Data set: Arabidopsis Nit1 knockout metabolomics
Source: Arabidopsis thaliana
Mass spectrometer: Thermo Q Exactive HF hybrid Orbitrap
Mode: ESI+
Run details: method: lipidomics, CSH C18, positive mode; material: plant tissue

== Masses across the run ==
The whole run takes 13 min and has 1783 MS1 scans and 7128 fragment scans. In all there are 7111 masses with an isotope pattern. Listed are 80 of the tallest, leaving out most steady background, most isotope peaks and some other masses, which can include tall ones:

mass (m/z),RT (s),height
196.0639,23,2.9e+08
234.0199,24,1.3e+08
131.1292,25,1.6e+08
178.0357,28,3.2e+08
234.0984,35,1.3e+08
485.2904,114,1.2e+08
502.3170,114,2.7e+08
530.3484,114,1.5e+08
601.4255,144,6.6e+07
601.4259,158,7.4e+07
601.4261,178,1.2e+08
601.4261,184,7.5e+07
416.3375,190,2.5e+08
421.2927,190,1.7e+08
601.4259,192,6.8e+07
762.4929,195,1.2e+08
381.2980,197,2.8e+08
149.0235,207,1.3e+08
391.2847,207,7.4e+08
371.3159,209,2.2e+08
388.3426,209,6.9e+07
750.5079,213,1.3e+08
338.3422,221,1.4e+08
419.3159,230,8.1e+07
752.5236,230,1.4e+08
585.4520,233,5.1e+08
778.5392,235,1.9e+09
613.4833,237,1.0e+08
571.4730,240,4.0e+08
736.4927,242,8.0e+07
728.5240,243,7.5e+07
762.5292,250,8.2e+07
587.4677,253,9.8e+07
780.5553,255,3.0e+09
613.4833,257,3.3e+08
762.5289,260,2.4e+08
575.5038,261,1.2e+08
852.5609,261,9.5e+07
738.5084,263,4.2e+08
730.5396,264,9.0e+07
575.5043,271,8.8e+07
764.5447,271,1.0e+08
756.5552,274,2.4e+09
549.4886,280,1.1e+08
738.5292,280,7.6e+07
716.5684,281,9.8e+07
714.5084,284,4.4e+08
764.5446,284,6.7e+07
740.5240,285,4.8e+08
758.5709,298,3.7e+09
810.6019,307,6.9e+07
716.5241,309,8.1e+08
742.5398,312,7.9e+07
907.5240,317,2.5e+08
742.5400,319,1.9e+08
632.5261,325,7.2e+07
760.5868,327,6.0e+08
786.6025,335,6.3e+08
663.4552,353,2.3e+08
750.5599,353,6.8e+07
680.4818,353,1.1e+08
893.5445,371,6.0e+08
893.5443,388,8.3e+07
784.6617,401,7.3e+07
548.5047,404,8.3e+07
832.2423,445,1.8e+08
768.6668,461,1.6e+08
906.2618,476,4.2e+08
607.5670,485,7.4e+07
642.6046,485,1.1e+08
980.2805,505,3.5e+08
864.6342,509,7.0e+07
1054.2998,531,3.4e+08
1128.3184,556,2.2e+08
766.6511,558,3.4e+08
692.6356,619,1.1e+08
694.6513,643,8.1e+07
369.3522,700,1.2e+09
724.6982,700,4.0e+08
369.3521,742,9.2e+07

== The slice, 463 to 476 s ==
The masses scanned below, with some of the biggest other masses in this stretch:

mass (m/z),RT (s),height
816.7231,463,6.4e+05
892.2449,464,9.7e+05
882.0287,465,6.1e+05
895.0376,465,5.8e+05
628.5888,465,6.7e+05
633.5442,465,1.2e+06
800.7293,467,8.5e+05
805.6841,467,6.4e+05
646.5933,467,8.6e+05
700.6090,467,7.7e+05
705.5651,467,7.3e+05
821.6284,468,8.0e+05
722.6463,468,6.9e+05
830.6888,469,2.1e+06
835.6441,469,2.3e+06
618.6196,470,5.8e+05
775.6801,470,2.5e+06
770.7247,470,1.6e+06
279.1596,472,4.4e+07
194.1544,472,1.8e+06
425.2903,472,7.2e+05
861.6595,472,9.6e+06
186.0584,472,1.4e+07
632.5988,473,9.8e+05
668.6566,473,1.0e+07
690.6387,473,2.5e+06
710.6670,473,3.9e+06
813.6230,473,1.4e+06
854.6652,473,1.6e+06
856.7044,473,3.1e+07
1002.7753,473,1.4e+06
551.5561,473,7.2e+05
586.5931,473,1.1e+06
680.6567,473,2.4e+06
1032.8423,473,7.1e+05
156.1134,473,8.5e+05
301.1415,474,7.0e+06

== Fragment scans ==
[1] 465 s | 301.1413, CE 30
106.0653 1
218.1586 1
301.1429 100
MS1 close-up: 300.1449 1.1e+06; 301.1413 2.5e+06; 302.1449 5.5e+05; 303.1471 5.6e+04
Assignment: Ion formula probably C16H22NaO4+. This scan alone may not settle the call.

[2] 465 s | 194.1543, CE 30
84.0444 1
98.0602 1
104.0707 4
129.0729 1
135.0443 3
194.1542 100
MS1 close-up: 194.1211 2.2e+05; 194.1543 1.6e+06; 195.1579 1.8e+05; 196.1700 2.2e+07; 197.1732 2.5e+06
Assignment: Ion formula probably C12H20NO+. The call may need more than this one scan.

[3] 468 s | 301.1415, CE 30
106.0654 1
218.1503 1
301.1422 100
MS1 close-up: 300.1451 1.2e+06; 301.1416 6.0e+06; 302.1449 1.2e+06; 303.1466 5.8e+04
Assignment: The ion is C16H22NaO4+. This ion alone may not settle the call.

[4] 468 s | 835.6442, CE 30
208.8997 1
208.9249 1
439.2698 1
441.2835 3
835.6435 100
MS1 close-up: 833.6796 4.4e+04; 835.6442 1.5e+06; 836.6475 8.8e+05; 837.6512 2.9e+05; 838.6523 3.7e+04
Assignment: Tentatively 16:0-Glc-Stigmasterol, CCCCCCCCCCCCCCCC(=O)OCC1OC(OC2CCC3(C)C(=CCC4C3CCC3(C)C(C(C)C=CC(CC)C(C)C)CCC43)C2)C(O)C(O)C1O or a related isomer (C51H88O7, [M+Na]+).
Peak assignments: m/z 439.2698 C24H39O7+ | m/z 441.2835 C22H42NaO7+ | m/z 835.6435 precursor

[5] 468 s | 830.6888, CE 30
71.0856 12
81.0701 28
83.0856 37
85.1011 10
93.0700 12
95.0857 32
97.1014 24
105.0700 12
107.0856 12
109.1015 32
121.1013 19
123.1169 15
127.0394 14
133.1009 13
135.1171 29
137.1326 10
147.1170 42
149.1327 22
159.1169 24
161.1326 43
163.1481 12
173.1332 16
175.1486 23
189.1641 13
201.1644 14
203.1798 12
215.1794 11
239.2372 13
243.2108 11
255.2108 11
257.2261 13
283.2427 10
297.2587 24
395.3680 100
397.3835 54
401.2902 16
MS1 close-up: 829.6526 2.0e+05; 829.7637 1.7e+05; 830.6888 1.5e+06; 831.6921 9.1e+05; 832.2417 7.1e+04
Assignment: Appears at about the same time as scan 4, and the two masses fit one molecule, C51H88O7, as [M+Na]+ there and [M+NH4]+ here. Tentatively 16:0-Glc-Stigmasterol, CCCCCCCCCCCCCCCC(=O)OCC1OC(OC2CCC3(C)C(=CCC4C3CCC3(C)C(C(C)C=CC(CC)C(C)C)CCC43)C2)C(O)C(O)C1O or a related isomer (C51H88O7, [M+NH4]+). Likely class: Steroids and steroid derivatives.
Peak assignments: m/z 71.0856 C5H11+ | m/z 81.0701 C6H9+ | m/z 83.0856 C6H11+ | m/z 85.1011 C6H13+ | m/z 93.0700 C7H9+ | m/z 95.0857 C7H11+ | m/z 97.1014 C7H13+ | m/z 105.0700 C8H9+ | m/z 107.0856 C8H11+ | m/z 109.1015 C8H13+ | m/z 121.1013 C9H13+ | m/z 123.1169 C9H15+ | m/z 127.0394 C6H7O3+ | m/z 133.1009 C10H13+ | m/z 135.1171 C10H15+ | m/z 137.1326 C10H17+ | m/z 147.1170 C11H15+ | m/z 149.1327 C11H17+ | m/z 159.1169 C12H15+ | m/z 161.1326 C12H17+ | m/z 163.1481 C12H19+ | m/z 173.1332 C13H17+ | m/z 175.1486 C13H19+ | m/z 189.1641 C14H21+ | m/z 201.1644 C15H21+ | m/z 203.1798 C15H23+ | m/z 215.1794 C16H23+ | m/z 239.2372 C16H31O+ | m/z 243.2108 C18H27+ | m/z 255.2108 C19H27+ | m/z 257.2261 C19H29+ | m/z 283.2427 C21H31+ | m/z 297.2587 C22H33+ | m/z 395.3680 C29H47+ | m/z 397.3835 C29H49+ | m/z 401.2902 C22H41O6+

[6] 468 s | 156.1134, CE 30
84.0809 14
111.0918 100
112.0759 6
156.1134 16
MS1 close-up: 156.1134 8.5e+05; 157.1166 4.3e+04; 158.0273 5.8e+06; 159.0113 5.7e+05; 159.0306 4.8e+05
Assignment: C7H14N3O+; most likely C7H13N3O as [M+H]+. No structure assigned. Likely class: Carboxylic acids and derivatives.
Peak assignments: m/z 84.0809 C5H10N+ loss of C2H4N2O | m/z 111.0918 C6H11N2+ loss of CH3NO | m/z 112.0759 C6H10NO+ loss of CH4N2 | m/z 156.1134 precursor

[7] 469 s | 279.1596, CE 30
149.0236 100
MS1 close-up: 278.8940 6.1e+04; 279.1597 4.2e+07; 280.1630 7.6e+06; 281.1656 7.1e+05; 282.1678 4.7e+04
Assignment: Tentatively Dibutyl phthalate, CCCCOC(=O)c1ccccc1C(=O)OCCCC or a related isomer (C16H22O4, [M+H]+). Likely class: Benzene and substituted derivatives.
Peak assignments: m/z 149.0236 C8H5O3+
Candidates for C16H22O4 [M+H]+, with the chance of each: 48% Dibutyl phthalate, CCCCOC(=O)c1ccccc1C(=O)OCCCC | 8% Diisobutyl phthalate, CC(C)COC(=O)c1ccccc1C(=O)OCC(C)C | 5% Octyl hydrogen phthalate, CCCCCCCCOC(=O)c1ccccc1C(=O)O | 4% MEHP, CCCCC(CC)COC(=O)c1ccccc1C(=O)O | 35% something else

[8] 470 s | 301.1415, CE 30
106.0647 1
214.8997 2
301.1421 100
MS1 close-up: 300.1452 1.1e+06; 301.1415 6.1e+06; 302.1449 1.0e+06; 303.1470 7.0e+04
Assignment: Ion formula probably C16H22NaO4+. This scan alone may not settle the call.

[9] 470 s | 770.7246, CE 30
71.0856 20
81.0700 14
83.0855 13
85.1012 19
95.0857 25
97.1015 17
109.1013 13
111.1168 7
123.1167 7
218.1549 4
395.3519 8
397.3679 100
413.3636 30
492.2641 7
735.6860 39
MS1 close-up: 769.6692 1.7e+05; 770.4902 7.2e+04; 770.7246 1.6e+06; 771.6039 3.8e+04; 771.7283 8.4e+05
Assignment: Neutral losses: H2O + NH3 to 735.6860. Low-mass fragments fit 123.1167 C9H15+, 111.1168 C8H15+, 109.1013 C8H13+, 97.1015 C7H13+, 95.0857 C7H11+, 85.1012 C6H13+, 83.0855 C6H11+, 81.0700 C6H9+, 71.0856 C5H11+.

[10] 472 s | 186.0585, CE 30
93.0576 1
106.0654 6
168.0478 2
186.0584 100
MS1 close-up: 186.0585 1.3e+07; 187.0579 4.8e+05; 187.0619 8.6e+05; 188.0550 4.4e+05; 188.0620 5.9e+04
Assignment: Ion formula probably C8H12NO2S+. The call may need more than this one scan.
Peak assignments: m/z 93.0576 C6H7N+• | m/z 106.0654 C7H8N+ loss of CH4O2S | m/z 168.0478 C8H10NOS+ loss of H2O | m/z 186.0584 precursor

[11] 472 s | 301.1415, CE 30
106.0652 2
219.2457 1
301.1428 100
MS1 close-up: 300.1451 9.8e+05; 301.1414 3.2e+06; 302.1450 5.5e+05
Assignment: Ion formula probably C16H22NaO4+. This scan alone may not settle the call.

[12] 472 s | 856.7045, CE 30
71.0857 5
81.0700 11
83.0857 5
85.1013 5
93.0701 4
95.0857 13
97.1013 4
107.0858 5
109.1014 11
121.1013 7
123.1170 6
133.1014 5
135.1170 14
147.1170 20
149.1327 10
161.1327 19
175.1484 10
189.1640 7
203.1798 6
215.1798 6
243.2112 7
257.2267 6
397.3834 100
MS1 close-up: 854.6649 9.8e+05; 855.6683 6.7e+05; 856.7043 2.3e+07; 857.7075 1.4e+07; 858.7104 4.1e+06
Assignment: Tentatively CCCCCCC=CCC=CCCCCCCC(=O)OCC1OC(OC2CCC3(C)C(=CCC4C3CCC3(C)C(C(C)CCC(CC)C(C)C)CCC43)C2)C(O)C(O)C1O or a related isomer (C53H90O7, [M+NH4]+). Likely class: Steroids and steroid derivatives.
Peak assignments: m/z 71.0857 C5H11+ | m/z 81.0700 C6H9+ | m/z 83.0857 C6H11+ | m/z 85.1013 C6H13+ | m/z 93.0701 C7H9+ | m/z 95.0857 C7H11+ | m/z 97.1013 C7H13+ | m/z 107.0858 C8H11+ | m/z 109.1014 C8H13+ | m/z 121.1013 C9H13+ | m/z 123.1170 C9H15+ | m/z 133.1014 C10H13+ | m/z 135.1170 C10H15+ | m/z 147.1170 C11H15+ | m/z 149.1327 C11H17+ | m/z 161.1327 C12H17+ | m/z 175.1484 C13H19+ | m/z 189.1640 C14H21+ | m/z 203.1798 C15H23+ | m/z 215.1798 C16H23+ | m/z 243.2112 C18H27+ | m/z 257.2267 C19H29+ | m/z 397.3834 C29H49+
Candidates for C53H90O7 [M+NH4]+, with the chance of each: 21% CCCCCCC=CCC=CCCCCCCC(=O)OCC1OC(OC2CCC3(C)C(=CCC4C3CCC3(C)C(C(C)CCC(CC)C(C)C)CCC43)C2)C(O)C(O)C1O | 5% CCCCCC=CCC=CCCCCCCCC(=O)OC1C(O)C(CO)OC(OC2CCC3(C)C(=CCC4C3CCC3(C)C(C(C)CCC(CC)C(C)C)CCC43)C2)C1O | 74% something else

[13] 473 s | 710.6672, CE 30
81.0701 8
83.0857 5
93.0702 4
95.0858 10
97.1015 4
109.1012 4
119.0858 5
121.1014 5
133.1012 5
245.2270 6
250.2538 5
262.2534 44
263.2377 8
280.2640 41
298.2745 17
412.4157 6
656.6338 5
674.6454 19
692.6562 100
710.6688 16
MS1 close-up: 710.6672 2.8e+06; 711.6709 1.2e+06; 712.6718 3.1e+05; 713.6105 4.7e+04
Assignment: C44H88NO5+; most likely C44H87NO5 as [M+H]+. No structure assigned. Likely class: Sphingolipids.
Peak assignments: m/z 81.0701 C6H9+ | m/z 83.0857 C6H11+ | m/z 93.0702 C7H9+ | m/z 95.0858 C7H11+ | m/z 97.1015 C7H13+ | m/z 109.1012 C8H13+ | m/z 119.0858 C9H11+ | m/z 121.1014 C9H13+ | m/z 133.1012 C10H13+ | m/z 245.2270 C18H29+ | m/z 250.2538 C17H32N+ | m/z 262.2534 C18H32N+ | m/z 263.2377 C18H31O+ | m/z 280.2640 C18H34NO+ | m/z 298.2745 C18H36NO2+ | m/z 412.4157 C26H54NO2+ | m/z 656.6338 C44H82NO2+ loss of 3 H2O | m/z 674.6454 C44H84NO3+ loss of 2 H2O | m/z 692.6562 C44H86NO4+ loss of H2O | m/z 710.6688 precursor

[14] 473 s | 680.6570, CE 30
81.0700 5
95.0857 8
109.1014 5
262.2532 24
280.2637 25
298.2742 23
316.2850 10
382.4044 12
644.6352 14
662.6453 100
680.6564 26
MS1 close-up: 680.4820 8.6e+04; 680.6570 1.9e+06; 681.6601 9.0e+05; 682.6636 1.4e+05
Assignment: A weak lead: Cer 43:1;O3, C43H85NO4, [M+H]+.
Peak assignments: m/z 81.0700 C6H9+ | m/z 95.0857 C7H11+ | m/z 109.1014 C8H13+ | m/z 262.2532 C18H32N+ | m/z 280.2637 C18H34NO+ | m/z 298.2742 C18H36NO2+ | m/z 316.2850 C18H38NO3+ | m/z 382.4044 C25H52NO+ | m/z 644.6352 C43H82NO2+ loss of 2 H2O | m/z 662.6453 C43H84NO3+ loss of H2O | m/z 680.6564 precursor

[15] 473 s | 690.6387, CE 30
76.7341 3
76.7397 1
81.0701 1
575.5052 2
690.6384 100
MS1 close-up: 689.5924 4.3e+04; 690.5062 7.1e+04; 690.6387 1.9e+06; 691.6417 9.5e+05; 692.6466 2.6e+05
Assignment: The ion is C42H85NNaO4+. This ion alone may not settle the call.

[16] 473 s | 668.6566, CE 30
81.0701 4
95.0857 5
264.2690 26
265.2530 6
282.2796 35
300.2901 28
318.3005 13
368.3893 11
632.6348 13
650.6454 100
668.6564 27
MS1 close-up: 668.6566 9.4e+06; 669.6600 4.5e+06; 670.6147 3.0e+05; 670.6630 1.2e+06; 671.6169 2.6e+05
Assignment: Probably Cer 42:0;O3, C42H85NO4, as [M+H]+.
Peak assignments: m/z 81.0701 C6H9+ | m/z 95.0857 C7H11+ | m/z 264.2690 C18H34N+ | m/z 265.2530 C18H33O+ | m/z 282.2796 C18H36NO+ | m/z 300.2901 C18H38NO2+ | m/z 318.3005 C18H40NO3+ | m/z 368.3893 C24H50NO+ | m/z 632.6348 C42H82NO2+ loss of 2 H2O | m/z 650.6454 C42H84NO3+ loss of H2O | m/z 668.6564 precursor

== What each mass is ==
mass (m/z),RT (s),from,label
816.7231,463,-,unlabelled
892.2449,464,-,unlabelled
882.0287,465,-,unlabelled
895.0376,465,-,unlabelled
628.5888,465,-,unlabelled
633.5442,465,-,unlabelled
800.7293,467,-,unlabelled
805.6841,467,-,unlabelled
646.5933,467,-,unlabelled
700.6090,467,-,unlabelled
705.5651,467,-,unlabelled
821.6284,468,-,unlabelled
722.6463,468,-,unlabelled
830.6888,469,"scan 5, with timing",probably [M+NH4]+ of the molecule that gives 835.6441 (tentatively 16:0-Glc-Stigmasterol or an isomer)
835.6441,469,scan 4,"tentatively 16:0-Glc-Stigmasterol or an isomer, C51H88O7 [M+Na]+"
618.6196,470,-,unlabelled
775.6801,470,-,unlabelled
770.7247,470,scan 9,unlabelled
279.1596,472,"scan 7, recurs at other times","tentatively Dibutyl phthalate or an isomer, C16H22O4 [M+H]+, usually a lab contaminant (perhaps background, or a peak's tail)"
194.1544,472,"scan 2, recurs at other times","tentatively C12H20NO+ (perhaps background, or a peak's tail)"
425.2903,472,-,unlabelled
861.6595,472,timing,probably [M+Na]+ of the molecule that gives 856.7044 (C53H90O7)
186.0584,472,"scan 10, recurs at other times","tentatively C8H12NO2S+ (perhaps background, or a peak's tail)"
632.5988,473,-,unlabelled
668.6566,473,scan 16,"likely Cer 42:0;O3, C42H85NO4 [M+H]+"
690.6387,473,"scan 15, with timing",probably [M+Na]+ of the molecule that gives 668.6566 (likely Cer 42:0;O3)
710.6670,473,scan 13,probably C44H87NO5 [M+H]+
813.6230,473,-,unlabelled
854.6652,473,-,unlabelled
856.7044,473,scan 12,"tentatively CCCCCCC=CCC=CCCCCCCC(=O)OCC1OC(OC2CCC3(C)C(=CCC4C3CCC3(C)C(C(C)CCC(CC)C(C)C)CCC43)C2)C(O)C(O)C1O or an isomer, C53H90O7 [M+NH4]+"
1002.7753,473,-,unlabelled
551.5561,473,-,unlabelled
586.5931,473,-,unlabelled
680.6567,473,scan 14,"tentatively Cer 43:1;O3, C43H85NO4 [M+H]+"
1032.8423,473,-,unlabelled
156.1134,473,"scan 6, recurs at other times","probably C7H13N3O [M+H]+ (perhaps background, or a peak's tail)"
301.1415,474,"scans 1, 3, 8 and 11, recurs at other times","tentatively C16H22NaO4+ (perhaps background, or a peak's tail)"

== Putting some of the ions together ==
- At 469 s, 2 masses probably come from one molecule, tentatively 16:0-Glc-Stigmasterol or an isomer (C51H88O7): 835.6441 [M+Na]+ and 830.6888 [M+NH4]+.
- At 473 s, 2 masses probably come from one molecule, likely Cer 42:0;O3 (C42H85NO4): 668.6566 [M+H]+ and 690.6387 [M+Na]+.
- At 473 s, 2 masses probably come from one molecule, tentatively CCCCCCC=CCC=CCCCCCCC(=O)OCC1OC(OC2CCC3(C)C(=CCC4C3CCC3(C)C(C(C)CCC(CC)C(C)C)CCC43)C2)C(O)C(O)C1O or an isomer (C53H90O7): 856.7044 [M+NH4]+ and 861.6595 [M+Na]+.